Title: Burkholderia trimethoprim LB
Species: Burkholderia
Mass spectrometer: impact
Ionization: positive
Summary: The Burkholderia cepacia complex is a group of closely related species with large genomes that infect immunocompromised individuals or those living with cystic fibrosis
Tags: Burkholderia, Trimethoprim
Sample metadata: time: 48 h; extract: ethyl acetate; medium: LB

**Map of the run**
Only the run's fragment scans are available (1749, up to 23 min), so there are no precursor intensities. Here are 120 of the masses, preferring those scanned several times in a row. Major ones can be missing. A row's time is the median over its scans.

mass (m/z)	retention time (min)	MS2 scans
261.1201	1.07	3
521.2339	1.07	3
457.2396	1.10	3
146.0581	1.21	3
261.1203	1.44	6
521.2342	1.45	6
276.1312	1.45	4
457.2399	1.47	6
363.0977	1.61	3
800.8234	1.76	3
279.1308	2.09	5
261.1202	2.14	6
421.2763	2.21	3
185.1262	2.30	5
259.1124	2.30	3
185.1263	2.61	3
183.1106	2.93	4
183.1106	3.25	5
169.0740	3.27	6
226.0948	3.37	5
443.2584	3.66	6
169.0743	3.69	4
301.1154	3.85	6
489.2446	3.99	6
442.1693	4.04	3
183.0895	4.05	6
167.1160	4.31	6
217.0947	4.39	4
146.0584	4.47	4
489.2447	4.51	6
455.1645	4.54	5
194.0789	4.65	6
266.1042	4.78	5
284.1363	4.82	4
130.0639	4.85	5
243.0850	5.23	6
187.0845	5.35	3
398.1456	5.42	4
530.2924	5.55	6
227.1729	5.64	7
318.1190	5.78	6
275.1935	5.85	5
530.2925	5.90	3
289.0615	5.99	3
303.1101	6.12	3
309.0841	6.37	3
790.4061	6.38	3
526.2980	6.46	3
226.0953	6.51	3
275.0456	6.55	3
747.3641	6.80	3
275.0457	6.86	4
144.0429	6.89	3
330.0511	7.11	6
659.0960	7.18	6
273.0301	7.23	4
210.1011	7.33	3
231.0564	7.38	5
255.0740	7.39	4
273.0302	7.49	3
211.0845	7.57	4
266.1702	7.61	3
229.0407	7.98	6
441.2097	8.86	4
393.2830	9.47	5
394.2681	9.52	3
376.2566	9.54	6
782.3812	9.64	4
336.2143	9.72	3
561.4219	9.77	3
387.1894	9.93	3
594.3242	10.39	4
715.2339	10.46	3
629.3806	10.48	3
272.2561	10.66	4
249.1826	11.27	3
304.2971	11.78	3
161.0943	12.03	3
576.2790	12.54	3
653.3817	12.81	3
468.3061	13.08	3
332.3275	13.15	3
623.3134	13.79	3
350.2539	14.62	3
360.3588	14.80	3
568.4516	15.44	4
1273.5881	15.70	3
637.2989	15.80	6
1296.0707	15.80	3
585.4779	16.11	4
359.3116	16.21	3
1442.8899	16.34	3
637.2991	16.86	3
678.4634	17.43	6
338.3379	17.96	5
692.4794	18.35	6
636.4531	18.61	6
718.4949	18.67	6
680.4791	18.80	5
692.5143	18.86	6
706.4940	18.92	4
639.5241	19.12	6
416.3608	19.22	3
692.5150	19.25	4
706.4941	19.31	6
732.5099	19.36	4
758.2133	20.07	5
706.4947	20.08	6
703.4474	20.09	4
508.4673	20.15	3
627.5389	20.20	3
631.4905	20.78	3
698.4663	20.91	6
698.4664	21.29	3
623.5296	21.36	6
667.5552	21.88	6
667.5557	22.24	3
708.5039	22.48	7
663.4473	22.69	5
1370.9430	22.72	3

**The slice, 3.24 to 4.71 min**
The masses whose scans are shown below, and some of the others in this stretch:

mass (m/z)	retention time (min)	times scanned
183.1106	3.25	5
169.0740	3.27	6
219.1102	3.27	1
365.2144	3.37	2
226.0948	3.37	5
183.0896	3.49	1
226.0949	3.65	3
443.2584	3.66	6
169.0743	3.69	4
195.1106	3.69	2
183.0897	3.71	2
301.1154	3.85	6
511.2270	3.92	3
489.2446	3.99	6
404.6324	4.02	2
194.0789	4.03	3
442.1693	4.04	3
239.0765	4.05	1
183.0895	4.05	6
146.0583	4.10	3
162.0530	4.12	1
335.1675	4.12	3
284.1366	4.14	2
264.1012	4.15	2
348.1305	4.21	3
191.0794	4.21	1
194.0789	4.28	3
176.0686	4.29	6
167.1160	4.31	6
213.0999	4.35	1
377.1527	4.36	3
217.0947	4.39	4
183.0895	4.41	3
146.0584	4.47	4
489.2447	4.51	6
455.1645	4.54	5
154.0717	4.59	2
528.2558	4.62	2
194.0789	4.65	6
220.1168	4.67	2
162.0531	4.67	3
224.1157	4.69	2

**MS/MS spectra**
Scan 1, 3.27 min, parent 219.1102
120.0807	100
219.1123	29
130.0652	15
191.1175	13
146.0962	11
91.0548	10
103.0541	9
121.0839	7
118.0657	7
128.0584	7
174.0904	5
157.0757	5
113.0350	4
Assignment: Likely formula C12H14N2O2 ([M+H]+, ion C12H15N2O2+). Confidence 0.98.
Structure candidates for C12H14N2O2 [M+H]+, most likely first:
- Cyclo(L-Phe-Ala), CC1NC(=O)C(Cc2ccccc2)NC1=O (0.45)
- something else (0.55)
Fragment ions:
- 91.0548 C7H7+ loss of C5H8N2O2
- 103.0541 C8H7+ loss of C4H8N2O2
- 113.0350 C4H5N2O2+ loss of C8H10
- 118.0657 C8H8N+ loss of C4H7NO2
- 120.0807 C8H10N+ loss of C4H5NO2
- 130.0652 C9H8N+ loss of C3H7NO2
- 146.0962 C10H12N+ loss of C2H3NO2
- 157.0757 C10H9N2+ loss of C2H6O2
- 174.0904 C11H12NO+ loss of CH3NO
- 191.1175 C11H15N2O+ loss of CO
- 219.1123 precursor

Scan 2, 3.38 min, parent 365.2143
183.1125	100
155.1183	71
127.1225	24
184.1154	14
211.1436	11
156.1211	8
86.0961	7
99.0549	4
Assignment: The ion is C18H29N4O4+. Confidence 0.96.
Fragment ions:
- 86.0961 C5H12N+
- 99.0549 C4H7N2O+
- 127.1225 C7H15N2+
- 155.1183 C8H15N2O+
- 183.1125 C9H15N2O2+ loss of C9H14N2O2
- 211.1436 C11H19N2O2+ loss of C7H10N2O2

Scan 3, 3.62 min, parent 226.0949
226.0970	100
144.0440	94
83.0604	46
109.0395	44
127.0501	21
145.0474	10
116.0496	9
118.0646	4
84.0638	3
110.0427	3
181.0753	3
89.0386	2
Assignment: Likely formula C13H11N3O ([M+H]+, ion C13H12N3O+). Confidence 1.00. Likely class: Indoles and derivatives.
Structure candidates for C13H11N3O [M+H]+, most likely first:
- 1H-indol-3-yl-(1-methylimidazol-2-yl)methanone, Cn1ccnc1C(=O)c1c[nH]c2ccccc12 (0.10)
- something else (0.90)
Fragment ions:
- 83.0604 C4H7N2+ loss of C9H5NO
- 109.0395 C5H5N2O+ loss of C8H7N
- 116.0496 C8H6N+ loss of C5H6N2O
- 118.0646 C8H8N+ loss of C5H4N2O
- 144.0440 C9H6NO+ loss of C4H6N2
- 226.0970 precursor

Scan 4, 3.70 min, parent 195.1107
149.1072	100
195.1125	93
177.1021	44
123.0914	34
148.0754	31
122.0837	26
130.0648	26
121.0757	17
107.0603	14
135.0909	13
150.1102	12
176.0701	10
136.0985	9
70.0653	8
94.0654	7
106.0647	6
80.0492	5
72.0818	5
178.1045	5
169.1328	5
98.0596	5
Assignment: Likely formula C10H14N2O2 ([M+H]+, ion C10H15N2O2+). Confidence 0.91.
Structure candidates for C10H14N2O2 [M+H]+, most likely first:
- 4-(5,6-dimethylpyrazin-2-yl)butanoic acid, Cc1ncc(CCCC(=O)O)nc1C (0.10)
- Cc1cnc(C)c(CCCC(=O)O)n1 (in silico) (0.07)
- Cc1cnc(CCCC(=O)O)c(C)n1 (in silico) (0.04)
- something else (0.79)
Fragment ions:
- 70.0653 C4H8N+ loss of C6H7NO2
- 80.0492 C5H6N+ loss of C5H9NO2
- 94.0654 C6H8N+ loss of C4H7NO2
- 98.0596 C5H8NO+ loss of C5H7NO
- 106.0647 C7H8N+ loss of C3H7NO2
- 107.0603 C6H7N2+ loss of C4H8O2
- 121.0757 C7H9N2+ loss of C3H6O2
- 122.0837 C7H10N2+•
- 123.0914 C7H11N2+ loss of C3H4O2
- 130.0648 C9H8N+
- 135.0909 C8H11N2+ loss of C2H4O2
- 148.0754 C9H10NO+ loss of CH5NO
- 149.1072 C9H13N2+ loss of CH2O2
- 177.1021 C10H13N2O+ loss of H2O
- 195.1125 precursor

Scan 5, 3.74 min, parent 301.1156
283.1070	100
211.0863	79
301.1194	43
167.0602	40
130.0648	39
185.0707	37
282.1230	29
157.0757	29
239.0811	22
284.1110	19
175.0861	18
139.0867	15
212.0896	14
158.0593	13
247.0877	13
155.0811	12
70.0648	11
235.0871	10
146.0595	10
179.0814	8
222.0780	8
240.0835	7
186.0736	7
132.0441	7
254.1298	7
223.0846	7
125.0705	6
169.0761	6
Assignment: Tentatively 3,4,5-trihydroxy-1-(9H-pyrido[3,4-b]indol-1-yl)pentan-1-one, O=C(CC(O)C(O)CO)c1nccc2c1[nH]c1ccccc12 (C16H16N2O4, [M+H]+). Confidence 0.54.
Structure candidates for C16H16N2O4 [M+H]+, most likely first:
- 3,4,5-trihydroxy-1-(9H-pyrido[3,4-b]indol-1-yl)pentan-1-one, O=C(CC(O)C(O)CO)c1nccc2c1[nH]c1ccccc12 (0.54)
- 3,4,5-trihydroxy-2-(9H-pyrido[3,4-b]indol-1-yl)pentanal, O=CC(c1nccc2c1[nH]c1ccccc12)C(O)C(O)CO (0.04)
- something else (0.42)
Fragment ions:
- 70.0648 C4H8N+
- 125.0705 C6H9N2O+ loss of C10H8O3
- 130.0648 C9H8N+ loss of C7H9NO4
- 132.0441 C8H6NO+ loss of C8H11NO3
- 139.0867 C7H11N2O+ loss of C9H6O3
- 146.0595 C9H8NO+ loss of C7H9NO3
- 155.0811 C7H11N2O2+ loss of C9H6O2
- 157.0757 C10H9N2+ loss of C6H8O4
- 158.0593 C10H8NO+ loss of C6H9NO3
- 167.0602 C11H7N2+ loss of C5H10O4
- 169.0761 C11H9N2+ loss of C5H8O4
- 175.0861 C10H11N2O+ loss of C6H6O3
- 179.0814 C9H11N2O2+ loss of C7H6O2
- 185.0707 C11H9N2O+ loss of C5H8O3
- 211.0863 C13H11N2O+ loss of C3H6O3
- 235.0871 C15H11N2O+
- 239.0811 C14H11N2O2+ loss of C2H6O2
- 247.0877 C16H11N2O+ loss of 3 H2O
- 283.1070 C16H15N2O3+ loss of H2O
- 301.1194 precursor

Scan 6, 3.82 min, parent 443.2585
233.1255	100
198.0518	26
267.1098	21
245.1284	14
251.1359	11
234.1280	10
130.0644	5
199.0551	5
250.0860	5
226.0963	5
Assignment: The ion is C22H36N4NaO4+. Confidence 0.97.
Fragment ions:
- 130.0644 C9H8N+
- 233.1255 C11H18N2NaO2+
- 245.1284 C14H17N2O2+ loss of C8H19N2NaO2
- 251.1359 C11H20N2NaO3+ loss of C11H16N2O

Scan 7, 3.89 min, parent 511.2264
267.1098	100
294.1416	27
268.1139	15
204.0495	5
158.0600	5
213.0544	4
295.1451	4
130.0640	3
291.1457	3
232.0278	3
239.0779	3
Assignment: The ion is C28H32N4NaO4+. This scan alone may not settle the call. Confidence 0.93.
Fragment ions:
- 158.0600 C10H8NO+
- 213.0544 C13H9O3+
- 294.1416 C12H21N3NaO4+

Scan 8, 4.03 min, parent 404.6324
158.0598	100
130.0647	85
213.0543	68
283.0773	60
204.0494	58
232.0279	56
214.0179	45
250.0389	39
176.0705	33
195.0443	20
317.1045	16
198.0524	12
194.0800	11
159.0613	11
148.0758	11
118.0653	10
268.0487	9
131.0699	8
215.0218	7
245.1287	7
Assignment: Fragments with one fitting formula: 130.0647 C9H8N+, 118.0653 C8H8N+. Often a marker: 130.0647 (indole methylene); isomers are possible.

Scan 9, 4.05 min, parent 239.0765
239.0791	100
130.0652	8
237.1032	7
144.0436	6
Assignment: Ion formula probably C12H12N2NaO2+. Confidence 0.52.
Fragment ions:
- 130.0652 C9H8N+ loss of C3H4NNaO2
- 144.0436 C9H6NO+ loss of C3H6NNaO
- 239.0791 precursor

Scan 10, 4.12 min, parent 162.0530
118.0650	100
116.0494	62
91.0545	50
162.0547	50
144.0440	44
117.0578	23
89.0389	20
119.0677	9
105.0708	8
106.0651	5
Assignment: [M+H]+ of Indole-3-carboxylic acid (C9H7NO2); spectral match. O=C(O)c1c[nH]c2ccccc12 Isomers are not excluded.
Fragment ions:
- 89.0389 C7H5+ loss of C2H3NO2
- 91.0545 C7H7+ loss of C2HNO2
- 116.0494 C8H6N+ loss of CH2O2
- 117.0578 C8H7N+•
- 118.0650 C8H8N+ loss of CO2
- 144.0440 C9H6NO+ loss of H2O
- 162.0547 precursor

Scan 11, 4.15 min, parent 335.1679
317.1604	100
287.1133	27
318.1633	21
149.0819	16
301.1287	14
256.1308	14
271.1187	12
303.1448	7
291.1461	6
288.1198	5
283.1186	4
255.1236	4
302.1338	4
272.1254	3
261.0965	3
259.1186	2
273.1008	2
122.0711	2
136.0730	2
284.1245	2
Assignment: Likely formula C16H22N4O4 ([M+H]+, ion C16H23N4O4+). Confidence 0.82.
Fragment ions:
- 149.0819 C7H9N4+ loss of C9H14O4
- 256.1308 C14H16N4O+•
- 271.1187 C14H15N4O2+
- 283.1186 C15H15N4O2+
- 287.1133 C14H15N4O3+
- 301.1287 C15H17N4O3+
- 303.1448 C15H19N4O3+ loss of CH4O
- 317.1604 C16H21N4O3+ loss of H2O

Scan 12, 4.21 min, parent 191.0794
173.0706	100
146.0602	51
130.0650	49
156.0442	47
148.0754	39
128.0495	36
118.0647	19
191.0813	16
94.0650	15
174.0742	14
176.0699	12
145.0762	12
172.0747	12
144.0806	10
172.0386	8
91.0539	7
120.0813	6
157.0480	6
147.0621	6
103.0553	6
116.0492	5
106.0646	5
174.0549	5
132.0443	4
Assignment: The ion is C10H11N2O2+. Confidence 0.98.
Fragment ions:
- 91.0539 C7H7+ loss of C3H4N2O2
- 94.0650 C6H8N+ loss of C4H3NO2
- 106.0646 C7H8N+ loss of C3H3NO2
- 116.0492 C8H6N+ loss of C2H5NO2
- 118.0647 C8H8N+ loss of C2H3NO2
- 120.0813 C8H10N+ loss of C2HNO2
- 128.0495 C9H6N+ loss of CH5NO2
- 130.0650 C9H8N+ loss of CH3NO2
- 132.0443 C8H6NO+ loss of C2H5NO
- 145.0762 C9H9N2+ loss of CH2O2
- 146.0602 C9H8NO+ loss of CH3NO
- 148.0754 C9H10NO+ loss of HNCO
- 156.0442 C10H6NO+ loss of H2O + NH3
- 173.0706 C10H9N2O+ loss of H2O
- 174.0549 C10H8NO2+ loss of NH3
- 191.0813 precursor

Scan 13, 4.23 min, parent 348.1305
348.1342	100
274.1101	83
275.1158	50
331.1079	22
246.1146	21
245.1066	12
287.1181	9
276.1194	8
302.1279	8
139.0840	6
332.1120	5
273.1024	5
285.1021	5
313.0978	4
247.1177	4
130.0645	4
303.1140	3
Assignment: Likely formula C20H17N3O3 ([M+H]+, ion C20H18N3O3+). Confidence 0.94.
Fragment ions:
- 130.0645 C9H8N+
- 245.1066 C17H13N2+ loss of C3H5NO3
- 246.1146 C17H14N2+•
- 273.1024 C18H13N2O+ loss of C2H5NO2
- 274.1101 C18H14N2O+•
- 285.1021 C19H13N2O+ loss of CH5NO2
- 287.1181 C19H15N2O+ loss of CH3NO2
- 302.1279 C19H16N3O+ loss of CH2O2
- 303.1140 C19H15N2O2+ loss of CH3NO
- 313.0978 C20H13N2O2+ loss of H2O + NH3
- 331.1079 C20H15N2O3+ loss of NH3
- 348.1342 precursor

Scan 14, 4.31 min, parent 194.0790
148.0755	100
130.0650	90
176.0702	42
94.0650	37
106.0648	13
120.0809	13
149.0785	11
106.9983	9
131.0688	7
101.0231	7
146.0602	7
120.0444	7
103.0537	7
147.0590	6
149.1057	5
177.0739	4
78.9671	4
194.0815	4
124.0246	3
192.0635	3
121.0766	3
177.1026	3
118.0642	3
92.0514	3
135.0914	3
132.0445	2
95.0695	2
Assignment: Tentatively 4-(2-aminophenyl)-4-oxobutanoic acid, Nc1ccccc1C(=O)CCC(=O)O (C10H11NO3, [M+H]+). Confidence 0.54.
Structure candidates for C10H11NO3 [M+H]+, most likely first:
- 4-(2-aminophenyl)-4-oxobutanoic acid, Nc1ccccc1C(=O)CCC(=O)O (0.54)
- something else (0.46)
Fragment ions:
- 94.0650 C6H8N+ loss of C4H4O3
- 101.0231 C4H5O3+ loss of C6H7N
- 103.0537 C8H7+ loss of C2H5NO3
- 106.0648 C7H8N+ loss of C3H4O3
- 120.0444 C7H6NO+ loss of C3H6O2
- 120.0809 C8H10N+ loss of C2H2O3
- 130.0650 C9H8N+ loss of CH2O2 + H2O
- 146.0602 C9H8NO+ loss of CH4O2
- 148.0755 C9H10NO+ loss of CH2O2
- 176.0702 C10H10NO2+ loss of H2O
- 194.0815 precursor

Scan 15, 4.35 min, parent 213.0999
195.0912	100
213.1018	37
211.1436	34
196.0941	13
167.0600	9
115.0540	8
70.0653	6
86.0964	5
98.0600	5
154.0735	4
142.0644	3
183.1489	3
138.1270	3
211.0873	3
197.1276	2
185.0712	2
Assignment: Likely formula C13H12N2O ([M+H]+, ion C13H13N2O+). Confidence 1.00.
Structure candidates for C13H12N2O [M+H]+, most likely first:
- Cordysinin C, CC(O)c1nccc2c1[nH]c1ccccc12 (0.24)
- 2-(9H-beta-Carbolin-1-yl)ethanol, OCCc1nccc2c1[nH]c1ccccc12 (0.17)
- 2-(1H-perimidin-2-yl)ethanol, OCCC1=Nc2cccc3cccc(c23)N1 (0.06)
- 1-(1H-perimidin-2-yl)ethanol, CC(O)C1=Nc2cccc3cccc(c23)N1 (0.05)
- something else (0.48)
Fragment ions:
- 70.0653 C4H8N+ loss of C9H5NO
- 98.0600 C5H8NO+ loss of C8H5N
- 115.0540 C9H7+ loss of C4H6N2O
- 167.0600 C11H7N2+ loss of C2H6O
- 195.0912 C13H11N2+ loss of H2O
- 213.1018 precursor

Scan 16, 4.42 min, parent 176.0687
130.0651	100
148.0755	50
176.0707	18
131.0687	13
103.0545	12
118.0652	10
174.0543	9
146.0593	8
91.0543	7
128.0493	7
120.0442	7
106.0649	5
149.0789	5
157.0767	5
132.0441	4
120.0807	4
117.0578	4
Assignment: Tentatively Indole-3-acetic acid, O=C(O)Cc1c[nH]c2ccccc12 (C10H9NO2, [M+H]+). Confidence 0.65.
Structure candidates for C10H9NO2 [M+H]+, most likely first:
- Indole-3-acetic acid, O=C(O)Cc1c[nH]c2ccccc12 (0.65)
- something else (0.35)
Fragment ions:
- 91.0543 C7H7+ loss of C3H3NO2
- 103.0545 C8H7+ loss of C2H3NO2
- 106.0649 C7H8N+ loss of C3H2O2
- 118.0652 C8H8N+ loss of C2H2O2
- 120.0442 C7H6NO+ loss of C3H4O
- 120.0807 C8H10N+ loss of C2O2
- 128.0493 C9H6N+ loss of CH4O2
- 130.0651 C9H8N+ loss of CH2O2
- 132.0441 C8H6NO+ loss of C2H4O
- 146.0593 C9H8NO+ loss of CH2O
- 148.0755 C9H10NO+ loss of CO
- 176.0707 precursor

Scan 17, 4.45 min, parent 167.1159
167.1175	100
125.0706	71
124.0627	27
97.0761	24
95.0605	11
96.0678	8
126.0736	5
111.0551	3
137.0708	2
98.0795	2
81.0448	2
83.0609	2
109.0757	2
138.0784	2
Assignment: Tentatively 3-Isobutyl-2-methoxypyrazine, COc1nccnc1CC(C)C or a related isomer (C9H14N2O, [M+H]+). Confidence 0.50. Likely class: Diazines.
Structure candidates for C9H14N2O [M+H]+, most likely first:
- 3-Isobutyl-2-methoxypyrazine, COc1nccnc1CC(C)C (0.42)
- 5-methyl-3-(2-methylpropyl)-1H-pyrazin-2-one, Cc1c[nH]c(=O)c(CC(C)C)n1 (0.08)
- 1-methyl-3-(2-methylpropyl)pyrazin-2-one, CC(C)Cc1nccn(C)c1=O (0.05)
- Cc1cnc(CC(C)C)c(=O)[nH]1 (in silico) (0.03)
- Cc1ncc(CC(C)C)nc1O (in silico) (0.03)
- something else (0.39)
Fragment ions:
- 95.0605 C5H7N2+ loss of C4H8O
- 97.0761 C5H9N2+ loss of C4H6O
- 111.0551 C5H7N2O+ loss of C4H8
- 124.0627 C6H8N2O+•
- 125.0706 C6H9N2O+ loss of C3H6
- 167.1175 precursor

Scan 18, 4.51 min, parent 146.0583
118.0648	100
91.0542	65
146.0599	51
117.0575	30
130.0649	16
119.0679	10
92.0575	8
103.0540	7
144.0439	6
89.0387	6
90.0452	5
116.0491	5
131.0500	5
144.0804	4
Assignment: The ion is C9H8NO+. Confidence 1.00.
Fragment ions:
- 89.0387 C7H5+ loss of C2H3NO
- 91.0542 C7H7+ loss of C2HNO
- 103.0540 C8H7+ loss of HNCO
- 116.0491 C8H6N+ loss of CH2O
- 117.0575 C8H7N+•
- 118.0648 C8H8N+ loss of CO
- 146.0599 precursor

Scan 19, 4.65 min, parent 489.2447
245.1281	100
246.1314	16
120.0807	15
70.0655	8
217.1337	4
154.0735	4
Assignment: The ion is C28H33N4O4+. Confidence 1.00.
Fragment ions:
- 70.0655 C4H8N+
- 120.0807 C8H10N+
- 217.1337 C13H17N2O+
- 245.1281 C14H17N2O2+

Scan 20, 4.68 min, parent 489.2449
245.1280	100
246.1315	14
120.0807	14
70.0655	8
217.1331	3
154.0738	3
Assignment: The ion is C28H33N4O4+. Confidence 1.00.
Fragment ions:
- 70.0655 C4H8N+
- 120.0807 C8H10N+
- 245.1280 C14H17N2O2+

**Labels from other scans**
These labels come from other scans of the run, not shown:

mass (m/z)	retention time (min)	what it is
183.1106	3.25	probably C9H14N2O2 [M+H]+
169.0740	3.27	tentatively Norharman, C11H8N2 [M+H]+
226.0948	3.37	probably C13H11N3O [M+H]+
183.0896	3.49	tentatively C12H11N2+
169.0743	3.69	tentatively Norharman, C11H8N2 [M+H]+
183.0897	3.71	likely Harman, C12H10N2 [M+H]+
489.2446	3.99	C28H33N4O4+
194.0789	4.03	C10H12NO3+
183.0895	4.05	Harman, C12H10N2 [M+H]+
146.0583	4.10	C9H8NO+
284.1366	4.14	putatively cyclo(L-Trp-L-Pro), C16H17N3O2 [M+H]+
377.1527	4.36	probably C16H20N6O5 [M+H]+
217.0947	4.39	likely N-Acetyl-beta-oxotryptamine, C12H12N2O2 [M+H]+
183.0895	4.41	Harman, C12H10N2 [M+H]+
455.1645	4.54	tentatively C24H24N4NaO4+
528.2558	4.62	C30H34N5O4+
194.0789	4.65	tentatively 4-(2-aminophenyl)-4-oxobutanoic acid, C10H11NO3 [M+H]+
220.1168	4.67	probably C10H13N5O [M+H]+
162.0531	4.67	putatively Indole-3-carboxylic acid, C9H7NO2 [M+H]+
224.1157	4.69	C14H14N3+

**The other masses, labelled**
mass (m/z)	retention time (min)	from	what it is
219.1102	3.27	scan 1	probably C12H14N2O2 [M+H]+
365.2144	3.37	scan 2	C18H29N4O4+
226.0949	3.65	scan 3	probably C13H11N3O [M+H]+
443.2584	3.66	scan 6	C22H36N4NaO4+
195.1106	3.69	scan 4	probably C10H14N2O2 [M+H]+
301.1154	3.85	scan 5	tentatively 3,4,5-trihydroxy-1-(9H-pyrido[3,4-b]indol-1-yl)pentan-1-one, C16H16N2O4 [M+H]+
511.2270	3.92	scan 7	probably C28H32N4NaO4+
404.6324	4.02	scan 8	not assigned
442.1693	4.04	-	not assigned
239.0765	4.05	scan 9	tentatively C12H12N2NaO2+
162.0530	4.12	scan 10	putatively Indole-3-carboxylic acid, C9H7NO2 [M+H]+
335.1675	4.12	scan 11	probably C16H22N4O4 [M+H]+
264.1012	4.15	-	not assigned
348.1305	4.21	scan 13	probably C20H17N3O3 [M+H]+
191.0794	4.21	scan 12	C10H11N2O2+
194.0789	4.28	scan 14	tentatively 4-(2-aminophenyl)-4-oxobutanoic acid, C10H11NO3 [M+H]+
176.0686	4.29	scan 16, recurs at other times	tentatively Indole-3-acetic acid, C10H9NO2 [M+H]+ (perhaps background, or a peak's tail)
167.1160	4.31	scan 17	tentatively 3-Isobutyl-2-methoxypyrazine or an isomer, C9H14N2O [M+H]+
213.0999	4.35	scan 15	probably C13H12N2O [M+H]+
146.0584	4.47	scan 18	C9H8NO+
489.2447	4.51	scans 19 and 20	C28H33N4O4+
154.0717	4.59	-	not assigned